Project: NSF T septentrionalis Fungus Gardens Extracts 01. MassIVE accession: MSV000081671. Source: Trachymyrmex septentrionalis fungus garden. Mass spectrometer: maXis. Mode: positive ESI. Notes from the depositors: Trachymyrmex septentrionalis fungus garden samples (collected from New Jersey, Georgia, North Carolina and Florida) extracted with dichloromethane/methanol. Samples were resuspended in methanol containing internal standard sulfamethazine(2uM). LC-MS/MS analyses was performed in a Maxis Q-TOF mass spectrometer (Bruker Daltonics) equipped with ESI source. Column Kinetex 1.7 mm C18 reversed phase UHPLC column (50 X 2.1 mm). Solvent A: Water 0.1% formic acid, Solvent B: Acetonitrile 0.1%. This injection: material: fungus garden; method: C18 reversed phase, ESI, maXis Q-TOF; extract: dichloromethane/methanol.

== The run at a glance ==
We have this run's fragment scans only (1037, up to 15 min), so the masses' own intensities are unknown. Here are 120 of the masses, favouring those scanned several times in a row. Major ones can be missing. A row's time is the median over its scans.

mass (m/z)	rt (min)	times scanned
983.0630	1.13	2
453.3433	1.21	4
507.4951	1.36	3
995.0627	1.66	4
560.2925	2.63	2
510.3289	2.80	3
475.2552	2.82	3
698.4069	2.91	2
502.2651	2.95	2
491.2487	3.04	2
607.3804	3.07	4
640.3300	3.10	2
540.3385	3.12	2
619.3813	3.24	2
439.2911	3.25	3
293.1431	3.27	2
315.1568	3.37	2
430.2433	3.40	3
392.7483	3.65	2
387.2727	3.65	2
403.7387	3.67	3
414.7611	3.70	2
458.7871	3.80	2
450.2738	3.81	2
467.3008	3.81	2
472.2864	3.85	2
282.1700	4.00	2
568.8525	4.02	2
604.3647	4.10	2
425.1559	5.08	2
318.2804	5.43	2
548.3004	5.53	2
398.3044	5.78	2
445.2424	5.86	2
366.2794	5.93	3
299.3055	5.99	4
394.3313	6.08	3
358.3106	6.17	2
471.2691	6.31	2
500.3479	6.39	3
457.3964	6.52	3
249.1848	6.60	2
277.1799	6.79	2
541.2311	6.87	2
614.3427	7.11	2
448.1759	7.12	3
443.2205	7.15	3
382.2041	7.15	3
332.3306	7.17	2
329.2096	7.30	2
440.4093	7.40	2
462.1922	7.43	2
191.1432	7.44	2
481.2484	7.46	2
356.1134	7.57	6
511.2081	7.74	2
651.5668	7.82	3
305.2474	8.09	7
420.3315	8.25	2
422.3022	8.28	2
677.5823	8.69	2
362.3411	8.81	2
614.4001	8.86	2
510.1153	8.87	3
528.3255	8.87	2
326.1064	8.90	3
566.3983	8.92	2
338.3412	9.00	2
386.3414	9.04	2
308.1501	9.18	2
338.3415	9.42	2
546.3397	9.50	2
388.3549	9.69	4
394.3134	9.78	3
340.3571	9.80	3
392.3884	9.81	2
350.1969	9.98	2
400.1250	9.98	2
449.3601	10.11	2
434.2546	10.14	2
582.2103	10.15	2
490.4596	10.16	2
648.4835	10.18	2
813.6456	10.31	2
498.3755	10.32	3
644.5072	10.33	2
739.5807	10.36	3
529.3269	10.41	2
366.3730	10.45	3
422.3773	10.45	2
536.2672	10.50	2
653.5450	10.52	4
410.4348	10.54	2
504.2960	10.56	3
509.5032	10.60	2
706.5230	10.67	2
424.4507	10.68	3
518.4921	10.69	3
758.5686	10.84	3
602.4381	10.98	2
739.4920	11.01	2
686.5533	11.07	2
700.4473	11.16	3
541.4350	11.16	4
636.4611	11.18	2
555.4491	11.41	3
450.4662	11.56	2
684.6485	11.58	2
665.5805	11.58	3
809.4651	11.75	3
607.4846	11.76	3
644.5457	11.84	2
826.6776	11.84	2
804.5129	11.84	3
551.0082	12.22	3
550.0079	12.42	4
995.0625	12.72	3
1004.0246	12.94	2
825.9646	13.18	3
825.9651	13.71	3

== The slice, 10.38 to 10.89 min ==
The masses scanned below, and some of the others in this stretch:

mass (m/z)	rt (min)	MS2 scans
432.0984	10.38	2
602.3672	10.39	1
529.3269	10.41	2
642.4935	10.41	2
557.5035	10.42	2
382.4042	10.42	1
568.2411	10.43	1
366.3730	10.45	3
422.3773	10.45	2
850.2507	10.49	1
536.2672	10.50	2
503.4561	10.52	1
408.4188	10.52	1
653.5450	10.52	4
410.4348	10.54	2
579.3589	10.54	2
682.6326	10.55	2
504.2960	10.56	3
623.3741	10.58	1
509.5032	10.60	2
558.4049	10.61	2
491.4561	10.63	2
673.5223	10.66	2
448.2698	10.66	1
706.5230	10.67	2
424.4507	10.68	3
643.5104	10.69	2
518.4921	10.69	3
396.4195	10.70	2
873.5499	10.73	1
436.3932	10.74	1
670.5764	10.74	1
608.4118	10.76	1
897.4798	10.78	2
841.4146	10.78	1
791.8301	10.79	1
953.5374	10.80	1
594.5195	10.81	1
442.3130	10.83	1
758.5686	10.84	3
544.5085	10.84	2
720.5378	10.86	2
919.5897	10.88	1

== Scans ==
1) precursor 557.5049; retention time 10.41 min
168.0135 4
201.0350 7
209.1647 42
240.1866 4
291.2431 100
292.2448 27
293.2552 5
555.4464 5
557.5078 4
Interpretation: Formula candidates: C36H65N2O2+ 0.09. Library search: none.

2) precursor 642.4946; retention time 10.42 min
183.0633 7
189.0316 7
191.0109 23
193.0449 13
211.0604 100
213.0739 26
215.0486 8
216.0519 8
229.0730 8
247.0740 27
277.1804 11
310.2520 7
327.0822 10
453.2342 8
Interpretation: Ion formula probably C36H68NO8+. Another ion of the same compound would help confirm this.
Annotated peaks:
211.0604 = C10H11O5+
277.1804 = C17H25O3+
310.2520 = C22H32N+

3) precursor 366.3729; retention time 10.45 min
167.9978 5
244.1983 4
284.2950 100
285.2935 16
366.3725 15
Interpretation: Likely formula C24H47NO ([M+H]+, ion C24H48NO+). This scan alone may not settle the call.
Possible structures for C24H47NO [M+H]+ (probability):
N-cyclohexyloctadecanamide, CCCCCCCCCCCCCCCCCC(=O)NC1CCCCC1 0.23
other 0.77
Annotated peaks:
284.2950 = C18H38NO+ (loss of C6H10)
366.3725 = precursor

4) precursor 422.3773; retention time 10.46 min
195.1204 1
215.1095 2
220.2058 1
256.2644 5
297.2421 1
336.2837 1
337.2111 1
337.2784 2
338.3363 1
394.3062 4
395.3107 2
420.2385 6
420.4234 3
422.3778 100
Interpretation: Ion formula probably C30H48N+. This scan alone may not settle the call.

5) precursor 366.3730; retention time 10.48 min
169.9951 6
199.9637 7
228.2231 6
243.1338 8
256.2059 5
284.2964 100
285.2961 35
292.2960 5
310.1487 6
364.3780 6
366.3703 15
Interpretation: The ion is C24H48NO+. This scan alone may not settle the call.

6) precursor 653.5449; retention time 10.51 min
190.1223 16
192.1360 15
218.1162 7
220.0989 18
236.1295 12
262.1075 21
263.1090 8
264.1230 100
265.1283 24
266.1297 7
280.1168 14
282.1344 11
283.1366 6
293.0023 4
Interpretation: Ion formula probably C38H73N2O6+. Another ion of the same compound would help confirm this.
Annotated peaks:
190.1223 = C12H16NO+
236.1295 = C16H16N2+•
262.1075 = C14H16NO4+
264.1230 = C14H18NO4+
280.1168 = C14H18NO5+
282.1344 = C14H20NO5+

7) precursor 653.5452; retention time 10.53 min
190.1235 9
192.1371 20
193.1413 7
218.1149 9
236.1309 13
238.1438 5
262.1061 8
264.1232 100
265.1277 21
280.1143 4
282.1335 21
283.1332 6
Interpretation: Ion formula probably C38H73N2O6+. Another ion of the same compound would help confirm this.
Annotated peaks:
192.1371 = C12H18NO+
236.1309 = C16H16N2+•
238.1438 = C13H20NO3+
262.1061 = C14H16NO4+
264.1232 = C14H18NO4+
282.1335 = C14H20NO5+
283.1332 = C18H19O3+

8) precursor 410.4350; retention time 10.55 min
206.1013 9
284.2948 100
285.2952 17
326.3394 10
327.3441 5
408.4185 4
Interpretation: Likely formula C27H55NO ([M+H]+, ion C27H56NO+). This scan alone may not settle the call.
Possible structures for C27H55NO [M+H]+ (probability):
N-nonyloctadecanamide, CCCCCCCCCCCCCCCCCC(=O)NCCCCCCCCC 0.12
other 0.88
Annotated peaks:
284.2948 = C18H38NO+

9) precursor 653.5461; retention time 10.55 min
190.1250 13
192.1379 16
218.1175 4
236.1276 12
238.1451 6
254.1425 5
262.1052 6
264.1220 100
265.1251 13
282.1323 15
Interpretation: Ion formula probably C38H73N2O6+. Another ion of the same compound would help confirm this.
Annotated peaks:
192.1379 = C12H18NO+
218.1175 = C13H16NO2+
236.1276 = C13H18NO3+
264.1220 = C14H18NO4+
282.1323 = C14H20NO5+

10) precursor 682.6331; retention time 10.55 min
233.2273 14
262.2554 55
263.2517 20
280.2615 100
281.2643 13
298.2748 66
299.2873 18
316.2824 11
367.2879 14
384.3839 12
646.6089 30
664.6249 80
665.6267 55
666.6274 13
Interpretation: The ion is C42H84NO5+. This scan alone may not settle the call.

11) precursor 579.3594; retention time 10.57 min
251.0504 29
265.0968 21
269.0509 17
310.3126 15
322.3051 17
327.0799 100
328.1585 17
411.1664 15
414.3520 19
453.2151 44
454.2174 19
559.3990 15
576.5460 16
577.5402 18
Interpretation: Ion formula probably C36H52O4P+. This scan alone may not settle the call.

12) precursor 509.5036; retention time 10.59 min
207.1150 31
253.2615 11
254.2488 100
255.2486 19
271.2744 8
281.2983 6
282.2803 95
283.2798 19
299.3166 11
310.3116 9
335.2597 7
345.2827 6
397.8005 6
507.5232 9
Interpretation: Ion formula probably C32H65N2O2+.

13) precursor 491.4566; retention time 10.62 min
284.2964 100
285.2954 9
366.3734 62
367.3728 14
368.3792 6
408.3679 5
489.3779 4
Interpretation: Ion formula probably C31H59N2O2+. Another ion of the same compound would help confirm this.

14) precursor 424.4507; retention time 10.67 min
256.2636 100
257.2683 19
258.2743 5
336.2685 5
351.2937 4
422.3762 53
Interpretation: [M+H]+ of C28H57NO; a weak lead is N-dodecylhexadecanamide, CCCCCCCCCCCCCCCC(=O)NCCCCCCCCCCCC or something close to it. This scan alone may not settle the call.
Annotated peaks:
256.2636 = C16H34NO+

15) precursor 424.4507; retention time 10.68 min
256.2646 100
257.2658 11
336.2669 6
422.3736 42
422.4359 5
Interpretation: Ion formula probably C28H58NO+. This scan alone may not settle the call.

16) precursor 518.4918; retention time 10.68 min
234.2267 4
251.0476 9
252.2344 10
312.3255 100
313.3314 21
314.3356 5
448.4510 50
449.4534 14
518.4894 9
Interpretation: Ion formula probably C34H64NO2+. This scan alone may not settle the call.
Annotated peaks:
312.3255 = C20H42NO+
448.4510 = C30H58NO+ (loss of C4H6O)
518.4894 = precursor

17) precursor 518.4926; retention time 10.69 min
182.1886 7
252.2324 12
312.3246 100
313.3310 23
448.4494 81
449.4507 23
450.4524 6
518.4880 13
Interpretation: Ion formula probably C34H64NO2+. This scan alone may not settle the call.
Annotated peaks:
252.2324 = C16H30NO+
312.3246 = C20H42NO+
448.4494 = C30H58NO+ (loss of C4H6O)
518.4880 = precursor

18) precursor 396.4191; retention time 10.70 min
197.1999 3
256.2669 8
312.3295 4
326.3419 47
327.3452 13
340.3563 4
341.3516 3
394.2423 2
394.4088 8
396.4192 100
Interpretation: Ion formula probably C26H54NO+. This scan alone may not settle the call.
Annotated peaks:
326.3419 = C21H44NO+ (loss of C5H10)
340.3563 = C22H46NO+ (loss of C4H8)
396.4192 = precursor

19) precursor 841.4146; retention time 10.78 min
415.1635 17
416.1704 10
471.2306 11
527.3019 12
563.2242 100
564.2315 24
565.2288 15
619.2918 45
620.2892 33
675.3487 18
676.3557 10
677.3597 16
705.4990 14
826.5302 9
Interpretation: Ion formula probably C49H61O12+. This scan alone may not settle the call.

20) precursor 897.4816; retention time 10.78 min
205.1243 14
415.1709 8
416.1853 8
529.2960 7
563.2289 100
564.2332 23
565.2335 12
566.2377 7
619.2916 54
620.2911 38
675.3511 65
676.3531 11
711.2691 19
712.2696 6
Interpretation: Ion formula probably C53H69O12+.
Possible structures for C53H68O12 [M+H]+ (probability):
CC(C)(C)c1cc(CCC(=O)OCC(COC(=O)CCc2ccc(O)cc2)(COC(=O)CCc2ccc(O)cc2)COC(=O)CCc2cc(C(C)(C)C)c(O)c(C(C)(C)C)c2)ccc1O (in silico) 0.14
other 0.86
Annotated peaks:
415.1709 = C30H23O2+
529.2960 = C34H41O5+
563.2289 = C32H35O9+
619.2916 = C36H43O9+
675.3511 = C40H51O9+

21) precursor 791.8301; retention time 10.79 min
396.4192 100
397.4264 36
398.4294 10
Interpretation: Ion formula probably C52H107N2O2+. This scan alone may not settle the call.
Annotated peaks:
396.4192 = C26H54NO+

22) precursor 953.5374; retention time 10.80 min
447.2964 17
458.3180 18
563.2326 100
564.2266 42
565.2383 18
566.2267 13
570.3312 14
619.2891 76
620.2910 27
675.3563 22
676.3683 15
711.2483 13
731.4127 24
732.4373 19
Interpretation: Ion formula probably C56H74N4NaO8+. Another ion of the same compound would help confirm this.
Annotated peaks:
563.2326 = C36H32N2NaO3+
564.2266 = C35H31N3NaO3+

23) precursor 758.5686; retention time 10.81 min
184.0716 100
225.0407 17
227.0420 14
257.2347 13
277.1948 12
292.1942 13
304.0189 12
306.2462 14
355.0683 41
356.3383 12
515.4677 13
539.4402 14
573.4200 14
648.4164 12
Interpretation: Ion formula probably C42H81NO8P+.

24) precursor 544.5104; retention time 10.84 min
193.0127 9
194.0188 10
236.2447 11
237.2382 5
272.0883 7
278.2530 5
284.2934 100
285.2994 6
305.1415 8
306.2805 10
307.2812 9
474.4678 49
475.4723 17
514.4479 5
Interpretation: Ion formula probably C36H66NO2+. This scan alone may not settle the call.
Annotated peaks:
284.2934 = C18H38NO+
474.4678 = C32H60NO+ (loss of C4H6O)

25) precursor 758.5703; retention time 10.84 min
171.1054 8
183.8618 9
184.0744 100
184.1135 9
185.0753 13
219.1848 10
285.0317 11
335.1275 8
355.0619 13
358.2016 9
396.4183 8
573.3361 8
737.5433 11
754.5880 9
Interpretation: Level 3: PC 34:2 | C42H80NO8P | [M+H]+. Only the total of carbons and double bonds is known.
Annotated peaks:
358.2016 = C21H28NO4+
396.4183 = C26H54NO+

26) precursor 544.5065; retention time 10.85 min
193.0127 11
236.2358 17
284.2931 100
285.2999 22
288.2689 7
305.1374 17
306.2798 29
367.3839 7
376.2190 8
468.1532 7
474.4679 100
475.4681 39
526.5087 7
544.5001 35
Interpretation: Ion formula probably C36H66NO2+. This scan alone may not settle the call.

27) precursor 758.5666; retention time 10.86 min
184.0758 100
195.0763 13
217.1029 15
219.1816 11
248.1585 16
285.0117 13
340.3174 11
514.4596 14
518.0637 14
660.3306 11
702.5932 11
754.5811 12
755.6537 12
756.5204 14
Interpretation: Ion formula probably C42H81NO8P+.

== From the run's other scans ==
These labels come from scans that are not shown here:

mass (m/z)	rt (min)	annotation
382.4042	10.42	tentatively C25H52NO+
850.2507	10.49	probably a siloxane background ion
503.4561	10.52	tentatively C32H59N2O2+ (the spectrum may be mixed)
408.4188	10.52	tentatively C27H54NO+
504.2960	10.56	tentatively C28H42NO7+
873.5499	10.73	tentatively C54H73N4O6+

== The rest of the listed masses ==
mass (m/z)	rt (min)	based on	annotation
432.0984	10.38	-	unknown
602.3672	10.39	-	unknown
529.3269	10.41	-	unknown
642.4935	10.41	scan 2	tentatively C36H68NO8+
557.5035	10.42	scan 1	unknown
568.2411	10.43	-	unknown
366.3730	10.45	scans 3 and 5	probably C24H47NO [M+H]+
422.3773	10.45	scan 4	tentatively C30H48N+
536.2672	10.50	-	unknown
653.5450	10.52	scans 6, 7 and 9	tentatively C38H73N2O6+
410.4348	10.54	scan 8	probably C27H55NO [M+H]+
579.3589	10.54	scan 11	tentatively C36H52O4P+
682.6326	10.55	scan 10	probably C42H84NO5+
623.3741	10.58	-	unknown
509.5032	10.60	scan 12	tentatively C32H65N2O2+
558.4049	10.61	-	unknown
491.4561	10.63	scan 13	tentatively C31H59N2O2+
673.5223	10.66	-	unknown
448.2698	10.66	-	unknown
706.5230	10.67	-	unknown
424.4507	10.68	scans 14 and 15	tentatively N-dodecylhexadecanamide or an isomer, C28H57NO [M+H]+, usually a lab contaminant
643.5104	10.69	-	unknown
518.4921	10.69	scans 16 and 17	tentatively C34H64NO2+
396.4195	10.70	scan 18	tentatively C26H54NO+
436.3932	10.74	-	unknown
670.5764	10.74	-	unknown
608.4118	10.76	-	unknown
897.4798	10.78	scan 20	tentatively C53H69O12+
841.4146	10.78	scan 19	tentatively C49H61O12+
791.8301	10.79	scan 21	tentatively C52H107N2O2+
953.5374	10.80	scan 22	tentatively C56H74N4NaO8+
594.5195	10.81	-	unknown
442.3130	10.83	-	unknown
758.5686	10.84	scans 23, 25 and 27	PC 34:2, C42H80NO8P [M+H]+
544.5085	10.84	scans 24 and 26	tentatively C36H66NO2+
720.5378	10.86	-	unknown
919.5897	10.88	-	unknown